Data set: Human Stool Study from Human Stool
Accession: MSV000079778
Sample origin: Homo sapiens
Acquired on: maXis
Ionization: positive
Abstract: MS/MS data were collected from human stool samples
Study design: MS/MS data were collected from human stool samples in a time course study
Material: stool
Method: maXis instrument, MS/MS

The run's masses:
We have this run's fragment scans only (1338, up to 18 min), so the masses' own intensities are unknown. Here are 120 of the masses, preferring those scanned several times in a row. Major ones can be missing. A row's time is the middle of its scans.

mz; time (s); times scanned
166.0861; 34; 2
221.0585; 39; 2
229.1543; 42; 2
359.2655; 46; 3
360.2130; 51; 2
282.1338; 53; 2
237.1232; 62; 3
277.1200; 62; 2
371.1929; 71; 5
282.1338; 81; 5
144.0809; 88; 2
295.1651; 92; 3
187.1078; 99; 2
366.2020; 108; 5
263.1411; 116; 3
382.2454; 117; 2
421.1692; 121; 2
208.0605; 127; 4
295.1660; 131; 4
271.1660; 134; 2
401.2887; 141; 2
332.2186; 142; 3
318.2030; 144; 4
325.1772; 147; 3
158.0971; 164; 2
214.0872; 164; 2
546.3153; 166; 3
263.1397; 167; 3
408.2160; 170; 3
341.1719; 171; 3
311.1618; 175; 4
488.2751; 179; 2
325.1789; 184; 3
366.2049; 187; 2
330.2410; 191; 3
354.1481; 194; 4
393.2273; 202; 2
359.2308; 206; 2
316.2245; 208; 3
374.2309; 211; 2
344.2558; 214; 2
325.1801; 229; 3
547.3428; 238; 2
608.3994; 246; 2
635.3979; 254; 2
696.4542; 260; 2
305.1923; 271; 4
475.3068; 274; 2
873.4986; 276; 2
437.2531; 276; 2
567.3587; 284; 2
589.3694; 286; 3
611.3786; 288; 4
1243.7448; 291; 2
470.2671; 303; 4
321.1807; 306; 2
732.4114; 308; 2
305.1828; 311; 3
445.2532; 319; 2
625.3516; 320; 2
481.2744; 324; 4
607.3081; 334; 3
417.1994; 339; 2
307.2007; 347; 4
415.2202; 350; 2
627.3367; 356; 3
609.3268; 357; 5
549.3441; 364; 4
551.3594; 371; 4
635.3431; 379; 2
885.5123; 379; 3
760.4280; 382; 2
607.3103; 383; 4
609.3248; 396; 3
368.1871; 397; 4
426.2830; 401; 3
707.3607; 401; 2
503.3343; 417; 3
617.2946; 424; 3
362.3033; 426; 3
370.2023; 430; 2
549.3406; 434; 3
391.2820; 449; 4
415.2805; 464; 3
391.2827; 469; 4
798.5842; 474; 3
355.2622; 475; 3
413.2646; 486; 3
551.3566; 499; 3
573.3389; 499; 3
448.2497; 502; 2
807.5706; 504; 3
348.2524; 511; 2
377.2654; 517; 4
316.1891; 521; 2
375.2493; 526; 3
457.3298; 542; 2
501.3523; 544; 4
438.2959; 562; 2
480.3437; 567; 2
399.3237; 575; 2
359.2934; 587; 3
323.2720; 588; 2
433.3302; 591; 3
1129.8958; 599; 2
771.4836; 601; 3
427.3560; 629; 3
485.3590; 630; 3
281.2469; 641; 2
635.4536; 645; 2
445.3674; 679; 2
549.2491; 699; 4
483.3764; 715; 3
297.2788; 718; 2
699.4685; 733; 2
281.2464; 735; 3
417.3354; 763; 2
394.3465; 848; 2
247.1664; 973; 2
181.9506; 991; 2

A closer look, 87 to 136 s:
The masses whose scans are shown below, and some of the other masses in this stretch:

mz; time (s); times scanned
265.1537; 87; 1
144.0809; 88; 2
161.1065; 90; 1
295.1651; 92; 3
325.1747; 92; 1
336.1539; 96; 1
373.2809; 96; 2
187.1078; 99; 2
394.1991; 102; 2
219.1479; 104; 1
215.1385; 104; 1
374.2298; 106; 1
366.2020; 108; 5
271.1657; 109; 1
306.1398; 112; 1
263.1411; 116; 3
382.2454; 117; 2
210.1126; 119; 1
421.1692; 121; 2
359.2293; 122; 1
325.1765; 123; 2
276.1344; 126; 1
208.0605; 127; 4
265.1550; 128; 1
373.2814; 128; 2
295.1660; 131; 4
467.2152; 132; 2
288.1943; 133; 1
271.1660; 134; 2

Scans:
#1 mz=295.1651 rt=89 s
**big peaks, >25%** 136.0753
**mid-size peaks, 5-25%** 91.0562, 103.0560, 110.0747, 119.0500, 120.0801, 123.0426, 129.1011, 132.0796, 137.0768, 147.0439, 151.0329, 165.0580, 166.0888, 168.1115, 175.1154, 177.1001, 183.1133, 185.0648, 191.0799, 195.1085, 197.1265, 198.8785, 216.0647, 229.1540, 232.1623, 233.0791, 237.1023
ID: Likely formula C15H22N2O4 ([M+H]+, ion C15H23N2O4+). Class: Carboxylic acids and derivatives.
Fragment ions:
  120.0801 C8H10N+ (C7H13NO4 lost)
  123.0426 C7H7O2+ (C8H16N2O2 lost)
  129.1011 C6H13N2O+ (C9H10O3 lost)
  132.0796 C9H10N+ (C6H13NO4 lost)
  136.0753 C8H10NO+ (C7H13NO3 lost)
  147.0439 C9H7O2+ (C6H16N2O2 lost)
  177.1001 C10H13N2O+ (C5H10O3 lost)
  191.0799 C10H11N2O2+ (C5H12O2 lost)
  197.1265 C10H17N2O2+ (C5H6O2 lost)
  229.1540 C11H21N2O3+ (C4H2O lost)

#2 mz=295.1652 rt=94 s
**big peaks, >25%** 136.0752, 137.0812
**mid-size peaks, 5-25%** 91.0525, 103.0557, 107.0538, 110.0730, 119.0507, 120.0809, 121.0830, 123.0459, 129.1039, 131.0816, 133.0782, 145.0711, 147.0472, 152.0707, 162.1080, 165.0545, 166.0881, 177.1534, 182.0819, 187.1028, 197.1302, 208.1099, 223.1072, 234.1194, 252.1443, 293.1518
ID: Likely formula C15H22N2O4 ([M+H]+, ion C15H23N2O4+). Class: Carboxylic acids and derivatives.
Fragment ions:
  91.0525 C7H7+
  120.0809 C8H10N+ (C7H13NO4 lost)
  131.0816 C5H11N2O2+ (C10H12O2 lost)
  136.0752 C8H10NO+ (C7H13NO3 lost)
  152.0707 C8H10NO2+ (C7H13NO2 lost)
  165.0545 C9H9O3+ (C6H14N2O lost)
  223.1072 C11H15N2O3+ (C4H8O lost)

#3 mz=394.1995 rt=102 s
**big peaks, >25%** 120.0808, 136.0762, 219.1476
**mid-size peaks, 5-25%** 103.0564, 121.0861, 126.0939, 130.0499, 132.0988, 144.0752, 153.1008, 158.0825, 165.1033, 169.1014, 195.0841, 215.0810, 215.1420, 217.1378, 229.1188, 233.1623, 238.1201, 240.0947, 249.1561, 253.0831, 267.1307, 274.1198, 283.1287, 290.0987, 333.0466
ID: By mass alone: 120.0808 C8H10N+. Commonly read as 120.0808 (phenylalanine immonium), though other structures fit.

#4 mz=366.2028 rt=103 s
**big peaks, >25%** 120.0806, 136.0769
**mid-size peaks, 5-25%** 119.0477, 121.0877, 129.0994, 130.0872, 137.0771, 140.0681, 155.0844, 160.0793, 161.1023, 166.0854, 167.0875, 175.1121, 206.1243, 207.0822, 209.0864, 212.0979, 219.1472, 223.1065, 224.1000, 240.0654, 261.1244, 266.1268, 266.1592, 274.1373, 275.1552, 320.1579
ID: Best ion formula, uncertain: C18H28N3O5+.
Fragment ions:
  119.0477 C8H7O+
  120.0806 C8H10N+
  155.0844 C12H11+
  166.0854 C9H12NO2+
  175.1121 C12H15O+ (C6H13N3O4 lost)
  219.1472 C13H19N2O+ (C5H9NO4 lost)
  223.1065 C11H15N2O3+ (C7H13NO2 lost)
  224.1000 C10H14N3O3+ (C8H14O2 lost)
  266.1268 C16H16N3O+
  274.1373 C11H20N3O5+ (C7H8 lost)
  320.1579 C16H22N3O4+ (C2H6O lost)

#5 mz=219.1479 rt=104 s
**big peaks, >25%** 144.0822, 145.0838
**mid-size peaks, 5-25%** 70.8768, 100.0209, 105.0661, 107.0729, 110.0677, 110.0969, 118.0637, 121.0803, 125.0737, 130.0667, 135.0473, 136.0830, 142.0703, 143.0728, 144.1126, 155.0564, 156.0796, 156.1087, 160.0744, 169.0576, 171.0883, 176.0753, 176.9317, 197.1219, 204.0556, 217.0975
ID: Best ion formula, uncertain: C13H19N2O+. This spectrum alone may not be enough to confirm it. Some main peaks are unassigned, so the spectrum may be mixed.

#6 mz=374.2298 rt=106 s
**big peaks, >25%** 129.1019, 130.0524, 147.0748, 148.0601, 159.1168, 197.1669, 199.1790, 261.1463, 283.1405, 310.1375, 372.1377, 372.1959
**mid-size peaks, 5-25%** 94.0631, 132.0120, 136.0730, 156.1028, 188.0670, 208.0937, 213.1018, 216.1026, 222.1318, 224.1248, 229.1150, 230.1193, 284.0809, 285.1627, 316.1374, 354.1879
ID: By mass alone: 159.1168 C12H15+, 147.0748 C5H11N2O3+.

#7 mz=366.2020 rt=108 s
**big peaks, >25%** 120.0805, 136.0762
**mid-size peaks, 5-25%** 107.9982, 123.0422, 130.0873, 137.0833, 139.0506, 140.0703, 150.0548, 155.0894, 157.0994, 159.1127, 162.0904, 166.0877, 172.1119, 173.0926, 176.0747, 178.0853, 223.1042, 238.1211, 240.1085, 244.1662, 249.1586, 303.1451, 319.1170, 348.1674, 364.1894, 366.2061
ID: Likely formula C18H27N3O5 ([M+H]+, ion C18H28N3O5+).
Chance of each structure for C18H27N3O5 [M+H]+:
  Leu-Tyr-Ala, CC(C)CC(N)C(=O)NC(Cc1ccc(O)cc1)C(=O)NC(C)C(=O)O 0.19
  Tyr-Ala-Leu, CC(C)CC(NC(=O)C(C)NC(=O)C(N)Cc1ccc(O)cc1)C(=O)O 0.13
  Tyr-Leu-Ala, CC(C)CC(NC(=O)C(N)Cc1ccc(O)cc1)C(=O)NC(C)C(=O)O 0.10
  Ile-Tyr-Ala, CCC(C)C(N)C(=O)NC(Cc1ccc(O)cc1)C(=O)NC(C)C(=O)O 0.05
  Ala-Tyr-Leu, CC(C)CC(NC(=O)C(Cc1ccc(O)cc1)NC(=O)C(C)N)C(=O)O 0.04
  other 0.49
Fragment ions:
  120.0805 C8H10N+
  136.0762 C8H10NO+
  139.0506 C6H7N2O2+
  140.0703 C7H10NO2+
  150.0548 C8H8NO2+
  157.0994 C12H13+
  159.1127 C7H15N2O2+
  162.0904 C10H12NO+
  172.1119 C12H14N+ (C6H14N2O5 lost)
  178.0853 C10H12NO2+ (C8H16N2O3 lost)
  238.1211 C16H16NO+
  249.1586 C14H21N2O2+ (C4H7NO3 lost)

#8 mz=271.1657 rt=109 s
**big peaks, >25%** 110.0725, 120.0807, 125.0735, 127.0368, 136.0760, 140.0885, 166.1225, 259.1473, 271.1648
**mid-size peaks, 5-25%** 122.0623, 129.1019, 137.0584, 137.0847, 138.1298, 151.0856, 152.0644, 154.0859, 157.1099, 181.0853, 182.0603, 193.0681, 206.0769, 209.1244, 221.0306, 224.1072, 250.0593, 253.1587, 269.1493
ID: By mass alone: 166.1225 C10H16NO+, 136.0760 C8H10NO+, 120.0807 C8H10N+. Commonly read as 136.0760 (tyrosine immonium), 120.0807 (phenylalanine immonium), though other structures fit. Ranked ion formulas (unconfirmed): C13H23N2O4+ 0.15.

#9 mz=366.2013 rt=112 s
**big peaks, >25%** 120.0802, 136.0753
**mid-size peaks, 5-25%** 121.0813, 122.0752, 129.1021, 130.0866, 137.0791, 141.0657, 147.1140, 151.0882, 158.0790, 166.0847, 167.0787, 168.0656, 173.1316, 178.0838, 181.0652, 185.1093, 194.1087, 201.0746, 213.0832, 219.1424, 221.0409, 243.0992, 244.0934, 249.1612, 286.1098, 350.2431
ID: Likely formula C18H27N3O5 ([M+H]+, ion C18H28N3O5+).
Chance of each structure for C18H27N3O5 [M+H]+:
  Tyr-Ala-Leu, CC(C)CC(NC(=O)C(C)NC(=O)C(N)Cc1ccc(O)cc1)C(=O)O 0.14
  Tyr-Leu-Ala, CC(C)CC(NC(=O)C(N)Cc1ccc(O)cc1)C(=O)NC(C)C(=O)O 0.12
  Tyr-Ile-Ala, CCC(C)C(NC(=O)C(N)Cc1ccc(O)cc1)C(=O)NC(C)C(=O)O 0.06
  Leu-Tyr-Ala, CC(C)CC(N)C(=O)NC(Cc1ccc(O)cc1)C(=O)NC(C)C(=O)O 0.05
  Ile-Tyr-Ala, CCC(C)C(N)C(=O)NC(Cc1ccc(O)cc1)C(=O)NC(C)C(=O)O 0.05
  other 0.58
Fragment ions:
  120.0802 C8H10N+
  129.1021 C6H13N2O+
  130.0866 C6H12NO2+
  136.0753 C8H10NO+
  141.0657 C6H9N2O2+
  158.0790 C7H12NO3+
  166.0847 C9H12NO2+
  168.0656 C8H10NO3+ (C10H18N2O2 lost)
  173.1316 C13H17+ (C5H11N3O5 lost)
  178.0838 C10H12NO2+ (C8H16N2O3 lost)
  181.0652 C13H9O+
  201.0746 C9H13O5+ (C9H15N3 lost)
  243.0992 C15H15O3+

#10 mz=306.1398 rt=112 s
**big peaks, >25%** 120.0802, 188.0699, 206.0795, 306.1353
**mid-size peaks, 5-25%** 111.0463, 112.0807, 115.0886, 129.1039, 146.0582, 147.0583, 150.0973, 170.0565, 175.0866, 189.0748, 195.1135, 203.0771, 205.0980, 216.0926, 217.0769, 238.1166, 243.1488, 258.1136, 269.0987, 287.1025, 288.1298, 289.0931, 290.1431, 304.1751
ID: Precursor loses H2O to 288.1298. By mass alone: 120.0802 C8H10N+. Commonly read as 120.0802 (phenylalanine immonium), though other structures fit.

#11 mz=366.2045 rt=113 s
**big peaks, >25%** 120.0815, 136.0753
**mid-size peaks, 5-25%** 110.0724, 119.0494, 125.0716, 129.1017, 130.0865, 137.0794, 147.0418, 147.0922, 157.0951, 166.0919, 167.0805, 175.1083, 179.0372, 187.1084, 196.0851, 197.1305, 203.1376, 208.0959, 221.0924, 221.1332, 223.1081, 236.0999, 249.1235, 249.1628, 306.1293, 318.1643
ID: By mass alone: 130.0865 C6H12NO2+.

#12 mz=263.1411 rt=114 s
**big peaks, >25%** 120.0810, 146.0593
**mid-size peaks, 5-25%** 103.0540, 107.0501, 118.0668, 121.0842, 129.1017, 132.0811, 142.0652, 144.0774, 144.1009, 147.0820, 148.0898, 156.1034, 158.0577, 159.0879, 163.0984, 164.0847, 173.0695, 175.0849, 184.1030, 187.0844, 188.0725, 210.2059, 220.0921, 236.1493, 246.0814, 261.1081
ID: By mass alone: 142.0652 C10H8N+, 132.0811 C9H10N+, 120.0810 C8H10N+, 103.0540 C8H7+. Commonly read as 120.0810 (phenylalanine immonium), though other structures fit. Ranked ion formulas (unconfirmed): C11H23N2O3S+ 0.12.

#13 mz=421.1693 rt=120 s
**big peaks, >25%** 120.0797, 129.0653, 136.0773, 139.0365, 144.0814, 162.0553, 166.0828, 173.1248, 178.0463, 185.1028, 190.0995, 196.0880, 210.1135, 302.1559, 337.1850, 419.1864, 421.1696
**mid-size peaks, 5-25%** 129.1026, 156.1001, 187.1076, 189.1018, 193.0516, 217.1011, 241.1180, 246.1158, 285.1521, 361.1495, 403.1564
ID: Precursor loses H2O to 403.1564, C2H4O2 to 361.1495. By mass alone: 129.1026 C6H13N2O+.

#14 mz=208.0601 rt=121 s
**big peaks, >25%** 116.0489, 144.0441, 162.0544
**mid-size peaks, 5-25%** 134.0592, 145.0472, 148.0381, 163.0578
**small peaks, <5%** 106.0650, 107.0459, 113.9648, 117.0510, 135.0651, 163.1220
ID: Likely formula C10H9NO4 ([M+H]+, ion C10H10NO4+). Class: Indoles and derivatives.
Chance of each structure for C10H9NO4 [M+H]+:
  2-(7-hydroxy-2-oxo-1,3-dihydroindol-3-yl)acetic acid, O=C(O)CC1C(=O)Nc2c(O)cccc21 0.14
  2-(6-hydroxy-2-oxo-1,3-dihydroindol-3-yl)acetic acid, O=C(O)CC1C(=O)Nc2cc(O)ccc21 0.05
  2-(5-hydroxy-2-oxo-1,3-dihydroindol-3-yl)acetic acid, O=C(O)CC1C(=O)Nc2ccc(O)cc21 (in silico) 0.03
  other 0.78
Fragment ions:
  116.0489 C8H6N+ (C2H4O4 lost)
  134.0592 C8H8NO+ (C2H2O3 lost)
  144.0441 C9H6NO+ (CH2O2 + H2O lost)
  148.0381 C8H6NO2+ (C2H4O2 lost)
  162.0544 C9H8NO2+ (CH2O2 lost)

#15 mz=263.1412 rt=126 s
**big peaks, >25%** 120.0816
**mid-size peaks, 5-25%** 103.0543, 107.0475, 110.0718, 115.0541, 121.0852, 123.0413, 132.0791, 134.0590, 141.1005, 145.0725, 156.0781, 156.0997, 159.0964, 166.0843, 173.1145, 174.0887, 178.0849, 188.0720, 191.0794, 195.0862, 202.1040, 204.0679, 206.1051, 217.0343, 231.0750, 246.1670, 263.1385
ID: Precursor loses C3H9N to 204.0679. By mass alone: 115.0541 C9H7+, 103.0543 C8H7+.

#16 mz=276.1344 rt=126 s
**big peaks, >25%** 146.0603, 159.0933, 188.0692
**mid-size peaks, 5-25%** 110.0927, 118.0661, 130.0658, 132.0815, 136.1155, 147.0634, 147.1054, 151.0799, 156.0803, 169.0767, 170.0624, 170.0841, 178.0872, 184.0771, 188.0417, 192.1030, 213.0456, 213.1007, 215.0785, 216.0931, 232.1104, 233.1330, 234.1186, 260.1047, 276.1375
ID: Likely formula C14H17N3O3 ([M+H]+, ion C14H18N3O3+).

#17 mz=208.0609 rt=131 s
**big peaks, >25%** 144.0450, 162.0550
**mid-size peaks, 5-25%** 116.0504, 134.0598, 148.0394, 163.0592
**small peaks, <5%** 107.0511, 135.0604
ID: Ion formula C10H10NO4+; adduct and structure open. A better scan would help confirm this.
Fragment ions:
  134.0598 C8H8NO+ (C2H2O3 lost)
  148.0394 C8H6NO2+ (C2H4O2 lost)
  162.0550 C9H8NO2+ (CH2O2 lost)

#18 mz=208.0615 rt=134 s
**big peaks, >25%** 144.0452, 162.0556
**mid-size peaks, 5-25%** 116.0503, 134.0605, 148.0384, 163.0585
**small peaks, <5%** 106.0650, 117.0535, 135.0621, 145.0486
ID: Best ion formula, uncertain: C10H10NO4+. A better scan would help confirm this.

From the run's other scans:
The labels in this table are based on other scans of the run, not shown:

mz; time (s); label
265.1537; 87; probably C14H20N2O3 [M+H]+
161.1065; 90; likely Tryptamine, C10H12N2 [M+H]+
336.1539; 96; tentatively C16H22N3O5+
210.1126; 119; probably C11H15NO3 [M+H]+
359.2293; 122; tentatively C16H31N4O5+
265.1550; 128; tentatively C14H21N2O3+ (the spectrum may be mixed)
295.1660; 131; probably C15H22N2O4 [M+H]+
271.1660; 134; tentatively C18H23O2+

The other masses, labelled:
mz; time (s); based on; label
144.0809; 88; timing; probably [M+H-NH3]+ of the molecule that gives 161.1065 (likely Tryptamine)
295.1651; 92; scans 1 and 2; probably C15H22N2O4 [M+H]+
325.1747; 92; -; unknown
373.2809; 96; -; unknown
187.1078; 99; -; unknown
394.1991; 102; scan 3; unknown
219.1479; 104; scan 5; tentatively C13H19N2O+ (the spectrum may be mixed)
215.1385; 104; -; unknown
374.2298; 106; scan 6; unknown
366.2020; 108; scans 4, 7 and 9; probably C18H27N3O5 [M+H]+
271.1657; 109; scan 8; unknown
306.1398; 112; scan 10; unknown
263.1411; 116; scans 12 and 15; unknown
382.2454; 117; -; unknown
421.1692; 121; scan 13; unknown
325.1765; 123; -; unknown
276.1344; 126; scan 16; probably C14H17N3O3 [M+H]+
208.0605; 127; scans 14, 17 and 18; probably C10H9NO4 [M+H]+
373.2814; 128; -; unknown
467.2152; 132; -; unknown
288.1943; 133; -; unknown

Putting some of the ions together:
- At 90 s, 2 masses probably come from one molecule, likely Tryptamine (C10H12N2): 161.1065 [M+H]+ and 144.0809 [M+H-NH3]+.